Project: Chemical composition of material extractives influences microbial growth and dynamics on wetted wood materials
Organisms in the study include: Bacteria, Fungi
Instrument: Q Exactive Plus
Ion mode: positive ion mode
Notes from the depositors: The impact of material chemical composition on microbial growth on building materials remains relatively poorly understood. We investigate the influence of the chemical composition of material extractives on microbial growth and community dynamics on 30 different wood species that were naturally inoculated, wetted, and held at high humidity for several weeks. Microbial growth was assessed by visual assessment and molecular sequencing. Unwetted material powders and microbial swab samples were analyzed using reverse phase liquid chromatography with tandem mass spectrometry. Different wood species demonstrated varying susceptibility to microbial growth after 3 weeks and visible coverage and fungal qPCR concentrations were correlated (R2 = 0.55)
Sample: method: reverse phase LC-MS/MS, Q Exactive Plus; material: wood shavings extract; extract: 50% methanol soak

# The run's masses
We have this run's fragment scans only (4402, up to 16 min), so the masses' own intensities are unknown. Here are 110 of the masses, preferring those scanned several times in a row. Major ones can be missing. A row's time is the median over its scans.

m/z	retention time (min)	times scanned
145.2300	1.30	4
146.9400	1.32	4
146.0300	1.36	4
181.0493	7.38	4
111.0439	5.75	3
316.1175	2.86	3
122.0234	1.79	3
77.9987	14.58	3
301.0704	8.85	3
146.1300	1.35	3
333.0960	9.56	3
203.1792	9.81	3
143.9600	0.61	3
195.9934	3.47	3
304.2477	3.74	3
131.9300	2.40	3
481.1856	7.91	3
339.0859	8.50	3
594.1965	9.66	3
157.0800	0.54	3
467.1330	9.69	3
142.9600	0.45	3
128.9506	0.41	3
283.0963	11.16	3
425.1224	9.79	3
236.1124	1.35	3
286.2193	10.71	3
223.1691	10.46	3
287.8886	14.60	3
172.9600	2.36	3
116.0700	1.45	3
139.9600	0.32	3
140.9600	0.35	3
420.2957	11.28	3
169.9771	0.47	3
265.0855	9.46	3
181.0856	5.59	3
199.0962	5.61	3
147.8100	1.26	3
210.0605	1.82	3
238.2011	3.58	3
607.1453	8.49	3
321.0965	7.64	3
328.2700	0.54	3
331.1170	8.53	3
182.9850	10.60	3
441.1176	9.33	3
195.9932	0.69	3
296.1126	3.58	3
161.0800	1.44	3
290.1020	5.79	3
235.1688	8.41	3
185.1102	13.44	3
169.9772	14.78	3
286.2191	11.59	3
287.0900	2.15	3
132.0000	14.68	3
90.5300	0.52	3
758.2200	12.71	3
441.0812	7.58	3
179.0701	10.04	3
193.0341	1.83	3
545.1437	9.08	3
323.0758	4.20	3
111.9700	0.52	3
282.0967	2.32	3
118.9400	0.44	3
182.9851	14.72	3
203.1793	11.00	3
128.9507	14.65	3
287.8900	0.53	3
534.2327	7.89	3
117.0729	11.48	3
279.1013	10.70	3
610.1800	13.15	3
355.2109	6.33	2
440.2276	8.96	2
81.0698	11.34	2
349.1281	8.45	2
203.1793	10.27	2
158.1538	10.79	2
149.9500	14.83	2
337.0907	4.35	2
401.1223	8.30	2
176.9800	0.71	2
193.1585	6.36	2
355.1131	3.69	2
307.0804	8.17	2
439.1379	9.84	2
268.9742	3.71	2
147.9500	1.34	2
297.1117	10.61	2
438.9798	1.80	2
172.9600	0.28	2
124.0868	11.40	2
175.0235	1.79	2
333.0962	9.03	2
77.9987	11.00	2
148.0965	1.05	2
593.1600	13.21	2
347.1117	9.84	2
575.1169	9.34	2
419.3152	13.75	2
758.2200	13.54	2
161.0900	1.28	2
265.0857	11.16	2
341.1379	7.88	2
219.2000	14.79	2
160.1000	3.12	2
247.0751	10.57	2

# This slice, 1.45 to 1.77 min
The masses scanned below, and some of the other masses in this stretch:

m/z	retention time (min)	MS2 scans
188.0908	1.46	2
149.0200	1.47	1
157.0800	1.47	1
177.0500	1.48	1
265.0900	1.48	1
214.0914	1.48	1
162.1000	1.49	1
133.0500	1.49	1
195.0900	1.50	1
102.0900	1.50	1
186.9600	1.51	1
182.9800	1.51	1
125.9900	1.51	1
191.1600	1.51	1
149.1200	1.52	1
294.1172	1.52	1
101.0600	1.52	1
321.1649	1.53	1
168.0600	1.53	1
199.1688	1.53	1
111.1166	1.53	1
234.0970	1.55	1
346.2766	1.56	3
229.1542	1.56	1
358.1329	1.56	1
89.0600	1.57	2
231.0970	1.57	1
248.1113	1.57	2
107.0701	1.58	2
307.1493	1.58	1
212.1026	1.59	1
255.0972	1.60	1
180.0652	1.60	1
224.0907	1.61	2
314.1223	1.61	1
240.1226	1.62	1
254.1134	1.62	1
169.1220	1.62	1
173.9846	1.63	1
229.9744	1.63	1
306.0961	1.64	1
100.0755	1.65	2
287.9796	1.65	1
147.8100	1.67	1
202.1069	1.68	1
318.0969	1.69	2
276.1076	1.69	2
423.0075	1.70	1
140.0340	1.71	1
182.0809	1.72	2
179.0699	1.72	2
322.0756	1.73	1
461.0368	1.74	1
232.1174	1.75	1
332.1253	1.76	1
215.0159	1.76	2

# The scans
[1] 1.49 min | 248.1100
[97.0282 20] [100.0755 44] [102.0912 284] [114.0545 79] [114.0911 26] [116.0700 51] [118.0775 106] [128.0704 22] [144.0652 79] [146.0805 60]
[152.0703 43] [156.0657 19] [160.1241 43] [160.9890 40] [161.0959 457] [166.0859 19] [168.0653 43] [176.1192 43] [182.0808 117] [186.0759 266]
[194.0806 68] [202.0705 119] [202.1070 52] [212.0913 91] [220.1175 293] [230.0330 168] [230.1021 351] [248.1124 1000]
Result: Fragments with one fitting formula: 102.0912 C5H12NO+. Formula: undetermined. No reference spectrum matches.

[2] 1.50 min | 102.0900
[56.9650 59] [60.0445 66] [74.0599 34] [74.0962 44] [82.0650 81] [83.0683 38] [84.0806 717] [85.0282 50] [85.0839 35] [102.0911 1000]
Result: Composition C5H12NO+; not identified further.
Peak assignments: 102.0911: precursor; 84.0806: C5H10N+ loss of H2O; 74.0962: C4H12N+ loss of CO; 74.0599: C3H8NO+ loss of C2H4; 60.0445: C2H6NO+ loss of C3H6

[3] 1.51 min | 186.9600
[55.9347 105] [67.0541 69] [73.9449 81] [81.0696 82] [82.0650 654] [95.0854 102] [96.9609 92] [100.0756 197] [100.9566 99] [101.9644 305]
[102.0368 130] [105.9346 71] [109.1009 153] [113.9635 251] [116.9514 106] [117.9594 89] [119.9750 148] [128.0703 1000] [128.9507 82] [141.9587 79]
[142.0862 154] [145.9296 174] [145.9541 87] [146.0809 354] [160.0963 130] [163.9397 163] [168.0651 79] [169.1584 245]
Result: Reads as inorganic or metal-containing ion. This scan alone may not settle the call.

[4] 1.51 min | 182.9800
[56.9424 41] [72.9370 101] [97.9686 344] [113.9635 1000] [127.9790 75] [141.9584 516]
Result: Reads as inorganic or metal-containing ion.

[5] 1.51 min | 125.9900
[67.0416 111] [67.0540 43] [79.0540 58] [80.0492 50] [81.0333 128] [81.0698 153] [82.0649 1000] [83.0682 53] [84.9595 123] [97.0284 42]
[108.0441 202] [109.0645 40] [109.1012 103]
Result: Formula: undetermined. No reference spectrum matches.

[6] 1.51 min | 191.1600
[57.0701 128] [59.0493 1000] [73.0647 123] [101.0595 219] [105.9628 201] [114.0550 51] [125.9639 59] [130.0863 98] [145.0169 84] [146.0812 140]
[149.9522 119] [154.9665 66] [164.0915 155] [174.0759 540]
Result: Formula: undetermined. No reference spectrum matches.

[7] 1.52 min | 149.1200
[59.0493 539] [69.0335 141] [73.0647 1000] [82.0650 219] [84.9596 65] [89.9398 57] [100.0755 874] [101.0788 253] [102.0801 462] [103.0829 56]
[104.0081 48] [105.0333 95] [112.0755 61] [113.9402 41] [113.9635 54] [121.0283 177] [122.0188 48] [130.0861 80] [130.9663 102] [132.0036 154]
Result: Fragments with one fitting formula: 82.0650 C5H8N+. Formula: undetermined. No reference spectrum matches.

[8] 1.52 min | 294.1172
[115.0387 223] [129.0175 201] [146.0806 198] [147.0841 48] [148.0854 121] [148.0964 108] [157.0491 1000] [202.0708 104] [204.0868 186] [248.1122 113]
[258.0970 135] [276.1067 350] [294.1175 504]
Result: Tentative composition C11H20NO8+. This ion alone may not settle the call.
Peak assignments: 294.1175: precursor; 276.1067: C11H18NO7+ loss of H2O; 258.0970: C11H16NO6+ loss of 2 H2O; 248.1122: C10H18NO6+ loss of CH2O2; 204.0868: C8H14NO5+ loss of C3H6O3; 202.0708: C8H12NO5+ loss of C3H8O3; 157.0491: C7H9O4+; 148.0964: C6H14NO3+; 146.0806: C6H12NO3+; 129.0175: C5H5O4+; 115.0387: C5H7O3+

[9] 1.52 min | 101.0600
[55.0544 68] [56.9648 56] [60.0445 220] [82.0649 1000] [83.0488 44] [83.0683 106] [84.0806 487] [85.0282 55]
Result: Fragments with one fitting formula: 85.0282 C4H5O2+, 60.0445 C2H6NO+, 55.0544 C4H7+. Formula: undetermined. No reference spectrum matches.

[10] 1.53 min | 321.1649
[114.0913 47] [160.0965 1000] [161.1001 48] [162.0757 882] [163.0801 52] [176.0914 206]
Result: Ranked ion formulas (unconfirmed): C13H25N2O7+, score 0.77. Top candidate: [M+H]+ of C13H24N2O7. Assuming C13H25N2O7+: fragments: 176.0914 C7H14NO4+, 162.0757 C6H12NO4+, 160.0965 C7H14NO3+, 114.0913 C6H12NO+. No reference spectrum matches.

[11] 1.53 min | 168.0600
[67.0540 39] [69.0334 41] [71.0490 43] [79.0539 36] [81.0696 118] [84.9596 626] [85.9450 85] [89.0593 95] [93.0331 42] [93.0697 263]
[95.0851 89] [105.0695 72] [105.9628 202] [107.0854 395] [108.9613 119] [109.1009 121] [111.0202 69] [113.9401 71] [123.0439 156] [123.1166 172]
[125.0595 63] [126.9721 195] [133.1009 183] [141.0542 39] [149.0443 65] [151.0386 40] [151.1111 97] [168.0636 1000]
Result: Fragments with one fitting formula: 107.0854 C8H11+, 105.0695 C8H9+, 95.0851 C7H11+, 93.0697 C7H9+, 93.0331 C6H5O+, 81.0696 C6H9+, 79.0539 C6H7+, 67.0540 C5H7+. Formula: undetermined. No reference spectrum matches.

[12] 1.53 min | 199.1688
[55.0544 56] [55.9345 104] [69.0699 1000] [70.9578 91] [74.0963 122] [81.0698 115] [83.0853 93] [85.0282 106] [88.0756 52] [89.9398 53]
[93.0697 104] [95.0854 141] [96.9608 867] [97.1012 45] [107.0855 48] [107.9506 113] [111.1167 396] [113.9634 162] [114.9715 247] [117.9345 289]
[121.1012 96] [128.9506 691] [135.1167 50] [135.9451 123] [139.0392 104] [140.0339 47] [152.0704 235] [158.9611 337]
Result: Ion C12H23O2+, likely [M+H]+ of C12H22O2; structure open. Some main peaks are unassigned, so the spectrum may be mixed.

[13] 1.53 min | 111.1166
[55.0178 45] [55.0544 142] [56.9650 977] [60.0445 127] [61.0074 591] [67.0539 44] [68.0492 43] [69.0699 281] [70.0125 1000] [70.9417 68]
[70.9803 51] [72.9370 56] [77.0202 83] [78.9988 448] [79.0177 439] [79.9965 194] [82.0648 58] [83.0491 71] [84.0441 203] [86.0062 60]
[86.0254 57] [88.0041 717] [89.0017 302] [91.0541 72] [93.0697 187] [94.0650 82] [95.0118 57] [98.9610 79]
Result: Tentative composition C8H15+. This ion alone may not settle the call. Some main peaks are unassigned, so the spectrum may be mixed.

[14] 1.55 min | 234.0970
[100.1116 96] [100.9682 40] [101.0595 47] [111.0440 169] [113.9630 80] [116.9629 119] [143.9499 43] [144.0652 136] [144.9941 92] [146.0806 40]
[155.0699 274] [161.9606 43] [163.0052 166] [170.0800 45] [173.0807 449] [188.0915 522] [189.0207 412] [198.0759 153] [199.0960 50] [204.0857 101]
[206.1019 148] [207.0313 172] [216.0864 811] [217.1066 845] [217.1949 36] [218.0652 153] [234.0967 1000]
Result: Composition C9H16NO6+; not identified further.
Candidates for C9H15NO6 [M+H]+, with the chance of each: CC(O)C(C(=O)O)N1CC(O)CC1C(=O)O (in silico): 0.06; 2-[[(1S)-1-carboxyethyl]amino]hexanedioic acid, CC(NC(CCCC(=O)O)C(=O)O)C(=O)O: 0.04; something else: 0.90
Peak assignments: 234.0967: precursor; 218.0652: C8H12NO6+ loss of CH4; 216.0864: C9H14NO5+ loss of H2O; 206.1019: C8H16NO5+ loss of CO; 204.0857: C8H14NO5+ loss of CH2O; 198.0759: C9H12NO4+ loss of 2 H2O; 188.0915: C8H14NO4+ loss of CH2O2; 173.0807: C8H13O4+ loss of CH3NO2; 155.0699: C8H11O3+ loss of CH5NO3; 146.0806: C6H12NO3+ loss of C3H4O3; 144.0652: C6H10NO3+ loss of C3H6O3; 111.0440: C6H7O2+; 101.0595: C5H9O2+; 100.1116: C6H14N+

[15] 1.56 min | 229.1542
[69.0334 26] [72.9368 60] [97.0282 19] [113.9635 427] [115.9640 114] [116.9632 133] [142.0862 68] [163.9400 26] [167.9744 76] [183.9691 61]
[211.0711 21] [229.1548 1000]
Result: Composition C11H21N2O3+; not identified further. This scan alone may not settle the call.

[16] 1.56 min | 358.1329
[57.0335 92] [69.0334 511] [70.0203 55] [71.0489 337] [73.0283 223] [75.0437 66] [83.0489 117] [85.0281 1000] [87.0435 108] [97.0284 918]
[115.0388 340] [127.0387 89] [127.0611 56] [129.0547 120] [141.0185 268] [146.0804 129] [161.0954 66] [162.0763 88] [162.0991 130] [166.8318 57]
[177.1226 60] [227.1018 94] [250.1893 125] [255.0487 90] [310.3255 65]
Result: Ion C12H24NO11+, likely [M+NH4]+ of C12H20O11; structure open.
Peak assignments: 255.0487: C11H11O7+; 162.0763: C6H12NO4+; 161.0954: C11H13O+; 141.0185: C6H5O4+; 129.0547: C6H9O3+; 127.0387: C6H7O3+; 115.0388: C5H7O3+; 97.0284: C5H5O2+; 87.0435: C4H7O2+; 85.0281: C4H5O2+; 83.0489: C5H7O+; 75.0437: C3H7O2+; 73.0283: C3H5O2+; 71.0489: C4H7O+; 69.0334: C4H5O+; 57.0335: C3H5O+

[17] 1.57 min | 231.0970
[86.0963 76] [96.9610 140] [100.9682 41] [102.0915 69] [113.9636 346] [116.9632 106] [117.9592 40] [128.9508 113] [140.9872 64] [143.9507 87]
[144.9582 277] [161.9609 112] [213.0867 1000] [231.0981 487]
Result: Tentative composition C9H15N2O5+. This ion alone may not settle the call.

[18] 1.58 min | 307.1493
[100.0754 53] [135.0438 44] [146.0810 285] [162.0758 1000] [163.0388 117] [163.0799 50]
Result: Tentative composition C12H23N2O7+.
Peak assignments: 163.0388: C9H7O3+; 162.0758: C6H12NO4+; 146.0810: C6H12NO3+; 135.0438: C8H7O2+; 100.0754: C5H10NO+

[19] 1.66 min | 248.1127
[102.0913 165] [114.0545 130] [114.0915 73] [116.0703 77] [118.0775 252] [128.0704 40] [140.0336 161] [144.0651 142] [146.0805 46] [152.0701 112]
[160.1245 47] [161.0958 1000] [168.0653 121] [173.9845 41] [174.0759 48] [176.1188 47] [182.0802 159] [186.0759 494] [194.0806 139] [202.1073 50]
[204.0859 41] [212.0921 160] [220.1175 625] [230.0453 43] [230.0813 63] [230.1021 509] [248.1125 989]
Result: Ion C10H18NO6+, likely [M+H]+ of C10H17NO6; structure open.
Peak assignments: 248.1125: precursor; 230.1021: C10H16NO5+ loss of H2O; 220.1175: C9H18NO5+ loss of CO; 212.0921: C10H14NO4+ loss of 2 H2O; 204.0859: C8H14NO5+ loss of C2H4O; 202.1073: C9H16NO4+ loss of CH2O2; 194.0806: C10H12NO3+ loss of 3 H2O; 186.0759: C8H12NO4+ loss of C2H6O2; 182.0802: C9H12NO3+; 174.0759: C7H12NO4+ loss of C3H6O2; 168.0653: C8H10NO3+; 152.0701: C8H10NO2+; 146.0805: C6H12NO3+; 144.0651: C6H10NO3+; 128.0704: C6H10NO2+; 118.0775: C9H10+•; 116.0703: C5H10NO2+; 114.0915: C6H12NO+; 114.0545: C5H8NO2+; 102.0913: C5H12NO+

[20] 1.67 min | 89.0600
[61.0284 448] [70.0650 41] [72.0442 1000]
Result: Composition C4H9O2+; not identified further. This scan alone may not settle the call. Some main peaks are unassigned, so the spectrum may be mixed.

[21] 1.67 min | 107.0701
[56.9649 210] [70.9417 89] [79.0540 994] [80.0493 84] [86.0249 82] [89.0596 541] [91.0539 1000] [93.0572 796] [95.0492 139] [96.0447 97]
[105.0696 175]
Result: Composition C4H11O3+; not identified further. Some main peaks are unassigned, so the spectrum may be mixed.

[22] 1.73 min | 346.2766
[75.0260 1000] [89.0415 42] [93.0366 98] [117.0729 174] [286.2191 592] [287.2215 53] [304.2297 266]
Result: Precursor loses C3H6 to 304.2297. Ranked ion formulas (unconfirmed): C19H40NO2S+, score 0.78. Top candidate: [M+H]+ of C19H39NO2S. Assuming C19H40NO2S+: peaks explained: 304.2297 C16H34NO2S+, 286.2191 C16H32NOS+, 117.0729 C6H13S+, 93.0366 C3H9OS+, 89.0415 C4H9S+, 75.0260 C3H7S+. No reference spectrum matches.

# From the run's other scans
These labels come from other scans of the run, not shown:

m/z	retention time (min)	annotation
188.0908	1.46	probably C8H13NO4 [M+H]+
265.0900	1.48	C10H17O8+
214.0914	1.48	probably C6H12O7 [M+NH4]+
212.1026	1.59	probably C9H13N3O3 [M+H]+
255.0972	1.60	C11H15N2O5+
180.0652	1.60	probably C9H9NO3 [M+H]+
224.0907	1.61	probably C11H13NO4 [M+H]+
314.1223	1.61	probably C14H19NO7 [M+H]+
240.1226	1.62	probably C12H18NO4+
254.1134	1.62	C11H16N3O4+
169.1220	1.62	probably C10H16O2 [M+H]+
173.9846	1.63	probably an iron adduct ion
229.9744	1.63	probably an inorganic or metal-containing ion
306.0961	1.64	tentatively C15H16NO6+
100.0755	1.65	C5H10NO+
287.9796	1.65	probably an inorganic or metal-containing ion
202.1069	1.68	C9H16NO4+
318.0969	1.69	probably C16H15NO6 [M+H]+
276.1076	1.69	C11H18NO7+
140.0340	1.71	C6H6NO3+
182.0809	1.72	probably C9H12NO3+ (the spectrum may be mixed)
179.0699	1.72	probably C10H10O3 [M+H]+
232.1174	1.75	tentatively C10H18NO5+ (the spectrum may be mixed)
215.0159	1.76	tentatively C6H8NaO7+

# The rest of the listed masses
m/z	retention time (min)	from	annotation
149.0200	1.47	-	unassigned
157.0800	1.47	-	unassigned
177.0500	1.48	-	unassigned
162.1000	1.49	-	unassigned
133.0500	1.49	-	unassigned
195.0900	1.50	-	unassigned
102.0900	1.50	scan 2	C5H12NO+
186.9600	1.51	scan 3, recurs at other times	probably an inorganic or metal-containing ion (perhaps background, or a peak's tail)
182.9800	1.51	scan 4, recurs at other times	probably an inorganic or metal-containing ion (perhaps background, or a peak's tail)
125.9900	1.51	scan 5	unassigned
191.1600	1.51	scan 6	unassigned
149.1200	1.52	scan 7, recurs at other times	unassigned (perhaps background, or a peak's tail)
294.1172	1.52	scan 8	tentatively C11H20NO8+
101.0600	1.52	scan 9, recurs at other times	unassigned (perhaps background, or a peak's tail)
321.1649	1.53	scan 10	unassigned
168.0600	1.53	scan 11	unassigned
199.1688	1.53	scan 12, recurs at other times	probably C12H22O2 [M+H]+ (the spectrum may be mixed) (perhaps background, or a peak's tail)
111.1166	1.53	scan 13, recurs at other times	tentatively C8H15+ (the spectrum may be mixed) (perhaps background, or a peak's tail)
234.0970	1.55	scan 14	C9H16NO6+
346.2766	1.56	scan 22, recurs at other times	unassigned (perhaps background, or a peak's tail)
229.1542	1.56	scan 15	probably C11H21N2O3+
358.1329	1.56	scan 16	probably C12H20O11 [M+NH4]+
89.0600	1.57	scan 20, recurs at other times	probably C4H9O2+ (the spectrum may be mixed) (perhaps background, or a peak's tail)
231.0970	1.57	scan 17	tentatively C9H15N2O5+
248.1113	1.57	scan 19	probably C10H17NO6 [M+H]+
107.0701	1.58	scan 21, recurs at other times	probably C4H11O3+ (the spectrum may be mixed) (perhaps background, or a peak's tail)
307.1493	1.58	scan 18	tentatively C12H23N2O7+
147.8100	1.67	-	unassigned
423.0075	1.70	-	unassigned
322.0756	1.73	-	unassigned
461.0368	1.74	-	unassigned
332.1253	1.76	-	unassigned